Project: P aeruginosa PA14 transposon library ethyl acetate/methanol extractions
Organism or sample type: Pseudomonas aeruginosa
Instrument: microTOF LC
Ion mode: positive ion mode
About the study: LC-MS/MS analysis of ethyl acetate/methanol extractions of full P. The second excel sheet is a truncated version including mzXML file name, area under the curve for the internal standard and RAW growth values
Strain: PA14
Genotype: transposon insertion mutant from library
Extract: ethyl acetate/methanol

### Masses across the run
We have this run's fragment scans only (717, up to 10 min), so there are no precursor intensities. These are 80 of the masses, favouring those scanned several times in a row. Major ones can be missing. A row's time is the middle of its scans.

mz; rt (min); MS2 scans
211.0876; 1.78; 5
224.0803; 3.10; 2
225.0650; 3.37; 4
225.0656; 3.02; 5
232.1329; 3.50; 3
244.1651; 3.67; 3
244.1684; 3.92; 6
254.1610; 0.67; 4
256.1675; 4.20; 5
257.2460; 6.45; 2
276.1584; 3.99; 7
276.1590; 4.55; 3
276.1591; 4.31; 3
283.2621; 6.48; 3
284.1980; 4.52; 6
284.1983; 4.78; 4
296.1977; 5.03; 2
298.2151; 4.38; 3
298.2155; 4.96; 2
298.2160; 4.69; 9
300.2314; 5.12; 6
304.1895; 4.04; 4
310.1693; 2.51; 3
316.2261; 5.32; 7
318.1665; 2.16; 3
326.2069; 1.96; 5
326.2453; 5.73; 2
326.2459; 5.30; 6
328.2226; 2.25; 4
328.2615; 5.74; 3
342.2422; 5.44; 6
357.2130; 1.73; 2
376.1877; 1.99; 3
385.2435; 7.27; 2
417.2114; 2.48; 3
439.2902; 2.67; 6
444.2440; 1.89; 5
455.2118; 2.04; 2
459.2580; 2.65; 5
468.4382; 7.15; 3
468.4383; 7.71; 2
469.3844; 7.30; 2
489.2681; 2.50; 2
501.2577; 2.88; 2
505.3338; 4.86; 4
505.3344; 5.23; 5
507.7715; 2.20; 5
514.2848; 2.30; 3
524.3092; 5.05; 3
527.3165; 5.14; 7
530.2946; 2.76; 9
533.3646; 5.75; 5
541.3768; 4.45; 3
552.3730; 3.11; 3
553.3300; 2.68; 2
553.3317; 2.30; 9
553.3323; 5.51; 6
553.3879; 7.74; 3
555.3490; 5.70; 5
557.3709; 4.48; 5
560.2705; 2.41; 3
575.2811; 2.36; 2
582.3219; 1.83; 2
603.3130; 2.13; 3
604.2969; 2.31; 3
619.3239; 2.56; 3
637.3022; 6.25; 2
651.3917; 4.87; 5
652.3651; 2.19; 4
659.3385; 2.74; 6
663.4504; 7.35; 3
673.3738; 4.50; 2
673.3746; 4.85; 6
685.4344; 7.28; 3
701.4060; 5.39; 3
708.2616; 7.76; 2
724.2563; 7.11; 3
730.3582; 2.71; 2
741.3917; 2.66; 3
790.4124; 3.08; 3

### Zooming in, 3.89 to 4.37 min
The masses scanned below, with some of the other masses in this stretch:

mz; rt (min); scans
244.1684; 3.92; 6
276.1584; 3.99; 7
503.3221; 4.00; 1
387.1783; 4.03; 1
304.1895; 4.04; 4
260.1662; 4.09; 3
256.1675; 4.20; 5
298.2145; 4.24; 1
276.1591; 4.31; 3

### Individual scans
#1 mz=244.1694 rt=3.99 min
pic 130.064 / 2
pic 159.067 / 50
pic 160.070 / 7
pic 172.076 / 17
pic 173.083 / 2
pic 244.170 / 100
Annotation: C16H21NO, seen as [M+H]+; assigned to HHQ, CCCCCCCc1cc(=O)c2ccccc2[nH]1. Class: Quinolines and derivatives.
Assigned peaks:
  m/z 172.076 C11H10NO+ (piece *CCc1cc(=O)c2ccccc2[nH]1)
  m/z 244.170 precursor
Structure candidates for C16H21NO [M+H]+, most likely first:
  HHQ, CCCCCCCc1cc(=O)c2ccccc2[nH]1 1.00
  none of these 0.00

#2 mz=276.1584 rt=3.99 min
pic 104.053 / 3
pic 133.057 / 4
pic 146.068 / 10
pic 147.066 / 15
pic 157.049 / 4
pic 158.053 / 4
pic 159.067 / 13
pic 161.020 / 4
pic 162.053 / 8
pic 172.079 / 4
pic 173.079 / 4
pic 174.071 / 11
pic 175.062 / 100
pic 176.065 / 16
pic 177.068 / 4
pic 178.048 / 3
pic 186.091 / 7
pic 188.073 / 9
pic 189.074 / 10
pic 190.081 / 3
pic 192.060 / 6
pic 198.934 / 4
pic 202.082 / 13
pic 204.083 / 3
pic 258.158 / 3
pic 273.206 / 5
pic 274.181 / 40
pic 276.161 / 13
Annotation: Likely formula C16H21NO3 ([M+H]+, ion C16H22NO3+). Class: Quinolines and derivatives.
Assigned peaks:
  m/z 186.091 C12H12NO+
  m/z 188.073 C11H10NO2+
  m/z 276.161 precursor
Structure candidates for C16H21NO3 [M+H]+, most likely first:
  3-hydroxy-2-(7-hydroxyheptyl)-1H-quinolin-4-one, OCCCCCCCc1nc2ccccc2c(O)c1O (in silico) 0.11
  none of these 0.89

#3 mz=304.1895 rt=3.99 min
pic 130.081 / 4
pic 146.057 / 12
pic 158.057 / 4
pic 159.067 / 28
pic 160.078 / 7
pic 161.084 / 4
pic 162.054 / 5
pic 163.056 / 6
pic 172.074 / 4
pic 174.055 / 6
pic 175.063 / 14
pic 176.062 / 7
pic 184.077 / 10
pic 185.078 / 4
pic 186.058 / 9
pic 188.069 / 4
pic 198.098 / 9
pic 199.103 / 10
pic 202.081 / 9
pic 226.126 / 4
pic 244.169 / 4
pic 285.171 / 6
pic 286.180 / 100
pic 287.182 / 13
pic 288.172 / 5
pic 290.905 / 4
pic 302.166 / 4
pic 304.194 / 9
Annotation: Best ion formula, uncertain: C18H26NO3+.
Assigned peaks:
  m/z 162.054 C9H8NO2+
  m/z 172.074 C11H10NO+
  m/z 174.055 C10H8NO2+
  m/z 286.180 C18H24NO2+
  m/z 304.194 precursor

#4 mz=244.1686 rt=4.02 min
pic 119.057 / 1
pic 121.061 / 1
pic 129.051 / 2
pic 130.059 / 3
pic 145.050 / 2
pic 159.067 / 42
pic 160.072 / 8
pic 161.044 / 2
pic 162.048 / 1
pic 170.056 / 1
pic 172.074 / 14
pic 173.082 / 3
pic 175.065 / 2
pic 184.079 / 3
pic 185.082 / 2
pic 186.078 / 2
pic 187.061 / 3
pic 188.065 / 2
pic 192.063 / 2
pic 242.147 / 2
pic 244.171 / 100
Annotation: [M+H]+ of C16H21NO; best candidate, uncertain: HHQ, CCCCCCCc1cc(=O)c2ccccc2[nH]1. A better scan would help confirm this.
Assigned peaks:
  m/z 172.074 C11H10NO+
  m/z 244.171 precursor
Structure candidates for C16H21NO [M+H]+, most likely first:
  HHQ, CCCCCCCc1cc(=O)c2ccccc2[nH]1 0.62
  none of these 0.38

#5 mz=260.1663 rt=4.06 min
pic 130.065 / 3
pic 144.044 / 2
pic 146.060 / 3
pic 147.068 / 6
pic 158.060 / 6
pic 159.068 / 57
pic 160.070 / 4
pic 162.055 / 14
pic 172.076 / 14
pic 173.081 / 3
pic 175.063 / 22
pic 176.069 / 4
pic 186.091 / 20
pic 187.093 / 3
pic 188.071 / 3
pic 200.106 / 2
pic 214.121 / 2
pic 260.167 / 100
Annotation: Probably not a sample metabolite as such: calcium adduct ion, CaC15H26N+.

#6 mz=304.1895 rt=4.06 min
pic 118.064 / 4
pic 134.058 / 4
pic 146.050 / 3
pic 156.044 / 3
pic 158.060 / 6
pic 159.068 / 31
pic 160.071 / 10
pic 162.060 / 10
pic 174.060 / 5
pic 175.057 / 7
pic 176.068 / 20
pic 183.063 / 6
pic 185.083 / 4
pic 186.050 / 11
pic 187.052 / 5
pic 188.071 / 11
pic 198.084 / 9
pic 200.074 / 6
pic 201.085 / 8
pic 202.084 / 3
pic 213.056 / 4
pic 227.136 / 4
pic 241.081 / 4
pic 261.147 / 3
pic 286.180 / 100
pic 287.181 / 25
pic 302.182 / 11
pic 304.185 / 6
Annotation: Best ion formula, uncertain: C18H26NO3+. A better scan would help confirm this.
Assigned peaks:
  m/z 158.060 C10H8NO+
  m/z 188.071 C11H10NO2+
  m/z 286.180 C18H24NO2+

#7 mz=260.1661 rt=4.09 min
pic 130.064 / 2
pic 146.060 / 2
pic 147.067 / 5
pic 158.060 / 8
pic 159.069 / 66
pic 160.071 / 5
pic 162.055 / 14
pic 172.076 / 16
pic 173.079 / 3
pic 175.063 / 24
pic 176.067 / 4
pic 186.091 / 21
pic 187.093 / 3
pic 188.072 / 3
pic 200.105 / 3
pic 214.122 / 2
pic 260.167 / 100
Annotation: Probably not a sample metabolite as such: calcium adduct ion, CaC15H26N+.

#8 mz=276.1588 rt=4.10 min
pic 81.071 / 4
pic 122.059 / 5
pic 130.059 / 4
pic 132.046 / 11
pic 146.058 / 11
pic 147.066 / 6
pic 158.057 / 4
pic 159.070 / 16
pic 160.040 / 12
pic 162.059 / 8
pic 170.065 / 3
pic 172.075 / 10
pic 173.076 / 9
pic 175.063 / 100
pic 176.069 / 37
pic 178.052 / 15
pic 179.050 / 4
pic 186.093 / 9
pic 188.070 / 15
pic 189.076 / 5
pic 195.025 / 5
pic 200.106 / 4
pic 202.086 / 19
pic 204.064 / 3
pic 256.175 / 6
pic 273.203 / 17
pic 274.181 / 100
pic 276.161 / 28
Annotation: Likely formula C16H21NO3 ([M+H]+, ion C16H22NO3+). Class: Quinolines and derivatives.
Assigned peaks:
  m/z 122.059 C7H8NO+
  m/z 132.046 C8H6NO+
  m/z 146.058 C9H8NO+
  m/z 160.040 C9H6NO2+
  m/z 172.075 C11H10NO+
  m/z 176.069 C10H10NO2+
  m/z 178.052 C9H8NO3+
  m/z 186.093 C12H12NO+
  m/z 188.070 C11H10NO2+
  m/z 200.106 C13H14NO+
  m/z 202.086 C12H12NO2+
  m/z 276.161 precursor
Structure candidates, most likely first:
  2-heptyl-1,3-dihydroxyquinolin-4-one, CCCCCCCc1c(O)c(=O)c2ccccc2n1O as [M+H]+ 0.14
  1-hydroxy-2-(7-hydroxyheptyl)quinolin-1-ium-4-ol, OCCCCCCCc1cc(O)c2ccccc2[n+]1O as [M+H]+ 0.11
  3-hydroxy-2-(7-hydroxyheptyl)-1H-quinolin-4-one, OCCCCCCCc1nc2ccccc2c(O)c1O as [M+H]+ (in silico) 0.11
  none of these 0.64

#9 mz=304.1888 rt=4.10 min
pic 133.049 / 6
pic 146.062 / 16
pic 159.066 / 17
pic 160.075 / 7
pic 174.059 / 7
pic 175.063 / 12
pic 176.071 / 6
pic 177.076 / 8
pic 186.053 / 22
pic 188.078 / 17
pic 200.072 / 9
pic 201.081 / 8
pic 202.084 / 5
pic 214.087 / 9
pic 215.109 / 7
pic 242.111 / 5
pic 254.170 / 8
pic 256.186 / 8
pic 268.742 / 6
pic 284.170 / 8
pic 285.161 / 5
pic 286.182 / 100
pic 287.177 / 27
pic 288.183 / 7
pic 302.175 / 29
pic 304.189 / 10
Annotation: Ion formula C18H26NO3+; adduct and structure open. Class: Quinolines and derivatives. A better scan would help confirm this.
Assigned peaks:
  m/z 160.075 C10H10NO+
  m/z 176.071 C10H10NO2+
  m/z 202.084 C12H12NO2+
  m/z 215.109 C14H15O2+
  m/z 286.182 C18H24NO2+
  m/z 304.189 precursor

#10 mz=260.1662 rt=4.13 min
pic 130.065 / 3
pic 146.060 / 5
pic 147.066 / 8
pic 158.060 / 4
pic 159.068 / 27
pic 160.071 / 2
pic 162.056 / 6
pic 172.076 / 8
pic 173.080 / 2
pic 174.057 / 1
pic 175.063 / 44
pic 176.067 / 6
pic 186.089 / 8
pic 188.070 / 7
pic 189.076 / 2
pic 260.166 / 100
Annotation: Probably not a sample metabolite as such: calcium adduct ion, CaC15H26N+.

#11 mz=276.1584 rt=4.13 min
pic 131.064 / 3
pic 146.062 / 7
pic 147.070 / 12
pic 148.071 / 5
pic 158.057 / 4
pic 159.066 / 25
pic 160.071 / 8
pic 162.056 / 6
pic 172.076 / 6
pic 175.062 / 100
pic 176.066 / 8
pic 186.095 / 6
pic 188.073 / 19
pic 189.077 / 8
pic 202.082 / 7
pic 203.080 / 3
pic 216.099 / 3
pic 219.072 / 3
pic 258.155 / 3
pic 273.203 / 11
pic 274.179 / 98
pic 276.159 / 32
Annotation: Likely formula C16H21NO3 ([M+H]+, ion C16H22NO3+). Class: Quinolines and derivatives.
Assigned peaks:
  m/z 162.056 C9H8NO2+
  m/z 172.076 C11H10NO+
  m/z 188.073 C11H10NO2+
  m/z 276.159 precursor
Structure candidates, most likely first:
  2-heptyl-1,3-dihydroxyquinolin-4-one, CCCCCCCc1c(O)c(=O)c2ccccc2n1O as [M+H]+ 0.14
  1-hydroxy-2-(7-hydroxyheptyl)quinolin-1-ium-4-ol, OCCCCCCCc1cc(O)c2ccccc2[n+]1O as [M+H]+ 0.11
  3-hydroxy-2-(7-hydroxyheptyl)-1H-quinolin-4-one, OCCCCCCCc1nc2ccccc2c(O)c1O as [M+H]+ (in silico) 0.11
  none of these 0.64

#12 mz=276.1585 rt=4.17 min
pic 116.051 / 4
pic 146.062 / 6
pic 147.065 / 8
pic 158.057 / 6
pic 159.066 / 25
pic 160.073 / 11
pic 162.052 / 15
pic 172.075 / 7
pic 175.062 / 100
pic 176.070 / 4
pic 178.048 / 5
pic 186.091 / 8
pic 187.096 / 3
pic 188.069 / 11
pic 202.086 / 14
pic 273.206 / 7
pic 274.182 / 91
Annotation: Likely formula C16H21NO3 ([M+H]+, ion C16H22NO3+). Class: Quinolines and derivatives.
Assigned peaks:
  m/z 116.051 C8H6N+
  m/z 146.062 C9H8NO+
  m/z 172.075 C11H10NO+
  m/z 178.048 C9H8NO3+
  m/z 186.091 C12H12NO+
  m/z 188.069 C11H10NO2+
  m/z 202.086 C12H12NO2+
Structure candidates, most likely first:
  2-heptyl-1,3-dihydroxyquinolin-4-one, CCCCCCCc1c(O)c(=O)c2ccccc2n1O as [M+H]+ 0.14
  1-hydroxy-2-(7-hydroxyheptyl)quinolin-1-ium-4-ol, OCCCCCCCc1cc(O)c2ccccc2[n+]1O as [M+H]+ 0.11
  3-hydroxy-2-(7-hydroxyheptyl)-1H-quinolin-4-one, OCCCCCCCc1nc2ccccc2c(O)c1O as [M+H]+ (in silico) 0.11
  none of these 0.64

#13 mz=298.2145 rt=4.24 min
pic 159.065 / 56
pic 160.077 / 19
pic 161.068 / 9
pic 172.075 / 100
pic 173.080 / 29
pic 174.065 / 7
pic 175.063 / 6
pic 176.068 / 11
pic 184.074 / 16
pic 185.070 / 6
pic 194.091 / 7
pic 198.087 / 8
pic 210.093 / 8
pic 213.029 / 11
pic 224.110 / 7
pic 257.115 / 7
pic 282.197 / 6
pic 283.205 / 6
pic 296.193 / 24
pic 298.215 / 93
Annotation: Best ion formula, uncertain: C20H28NO+. A better scan would help confirm this.
Assigned peaks:
  m/z 160.077 C10H10NO+
  m/z 172.075 C11H10NO+
  m/z 298.215 precursor
Structure candidates for C20H27NO [M+H]+, most likely first:
  3-ethyl-2-non-2-enyl-1H-quinolin-4-one, CCCCCCC=CCc1[nH]c2ccccc2c(=O)c1CC 0.24
  3-ethyl-2-non-1-enyl-1H-quinolin-4-one, CCCCCCCC=Cc1[nH]c2ccccc2c(=O)c1CC 0.08
  2-[(Z)-undec-4-enyl]-1H-quinolin-4-one, CCCCCCC=CCCCc1cc(=O)c2ccccc2[nH]1 0.04
  none of these 0.64

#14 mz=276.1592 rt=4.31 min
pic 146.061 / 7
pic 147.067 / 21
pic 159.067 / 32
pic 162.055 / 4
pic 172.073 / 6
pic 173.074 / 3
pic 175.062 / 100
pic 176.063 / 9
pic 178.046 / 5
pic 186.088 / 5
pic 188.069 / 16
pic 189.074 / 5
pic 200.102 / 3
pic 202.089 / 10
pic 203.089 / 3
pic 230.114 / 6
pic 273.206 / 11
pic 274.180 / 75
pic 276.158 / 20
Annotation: Likely formula C16H21NO3 ([M+H]+, ion C16H22NO3+). Class: Quinolines and derivatives. A better scan would help confirm this.
Assigned peaks:
  m/z 146.061 C9H8NO+
  m/z 162.055 C9H8NO2+
  m/z 188.069 C11H10NO2+
  m/z 276.158 precursor
Structure candidates, most likely first:
  2-heptyl-1,3-dihydroxyquinolin-4-one, CCCCCCCc1c(O)c(=O)c2ccccc2n1O as [M+H]+ 0.13
  1-hydroxy-2-(7-hydroxyheptyl)quinolin-1-ium-4-ol, OCCCCCCCc1cc(O)c2ccccc2[n+]1O as [M+H]+ 0.10
  3-hydroxy-2-(7-hydroxyheptyl)-1H-quinolin-4-one, OCCCCCCCc1nc2ccccc2c(O)c1O as [M+H]+ (in silico) 0.09
  none of these 0.68

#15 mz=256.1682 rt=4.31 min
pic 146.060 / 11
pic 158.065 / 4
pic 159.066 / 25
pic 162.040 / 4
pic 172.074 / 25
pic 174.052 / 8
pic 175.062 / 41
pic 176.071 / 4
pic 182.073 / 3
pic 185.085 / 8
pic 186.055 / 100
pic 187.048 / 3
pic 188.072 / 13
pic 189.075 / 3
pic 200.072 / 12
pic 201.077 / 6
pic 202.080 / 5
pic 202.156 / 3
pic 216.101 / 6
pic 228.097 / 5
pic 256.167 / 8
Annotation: Probably not a sample metabolite as such: calcium adduct ion, CaC13H28O2+. May be an in-source fragment.

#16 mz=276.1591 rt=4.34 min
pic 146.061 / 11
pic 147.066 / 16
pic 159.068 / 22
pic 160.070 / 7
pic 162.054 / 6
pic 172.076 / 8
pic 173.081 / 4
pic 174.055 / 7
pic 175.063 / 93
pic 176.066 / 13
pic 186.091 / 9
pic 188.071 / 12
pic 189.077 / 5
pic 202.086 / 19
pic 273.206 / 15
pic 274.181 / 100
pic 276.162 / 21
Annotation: Likely formula C16H21NO3 ([M+H]+, ion C16H22NO3+). Class: Quinolines and derivatives.
Assigned peaks:
  m/z 146.061 C9H8NO+
  m/z 162.054 C9H8NO2+
  m/z 172.076 C11H10NO+
  m/z 174.055 C10H8NO2+
  m/z 186.091 C12H12NO+
  m/z 188.071 C11H10NO2+
  m/z 202.086 C12H12NO2+
  m/z 276.162 precursor
Structure candidates, most likely first:
  2-heptyl-1,3-dihydroxyquinolin-4-one, CCCCCCCc1c(O)c(=O)c2ccccc2n1O as [M+H]+ 0.14
  1-hydroxy-2-(7-hydroxyheptyl)quinolin-1-ium-4-ol, OCCCCCCCc1cc(O)c2ccccc2[n+]1O as [M+H]+ 0.11
  3-hydroxy-2-(7-hydroxyheptyl)-1H-quinolin-4-one, OCCCCCCCc1nc2ccccc2c(O)c1O as [M+H]+ (in silico) 0.11
  none of these 0.64

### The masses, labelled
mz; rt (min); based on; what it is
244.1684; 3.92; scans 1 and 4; HHQ, C16H21NO [M+H]+
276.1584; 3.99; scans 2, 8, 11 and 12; probably C16H21NO3 [M+H]+
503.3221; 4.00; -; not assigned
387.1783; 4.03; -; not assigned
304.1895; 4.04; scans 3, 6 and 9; tentatively C18H26NO3+
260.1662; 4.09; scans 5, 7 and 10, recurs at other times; probably a calcium adduct ion (perhaps background, or a peak's tail)
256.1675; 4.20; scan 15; probably a calcium adduct ion
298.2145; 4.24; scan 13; tentatively C20H28NO+
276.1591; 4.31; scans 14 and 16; probably C16H21NO3 [M+H]+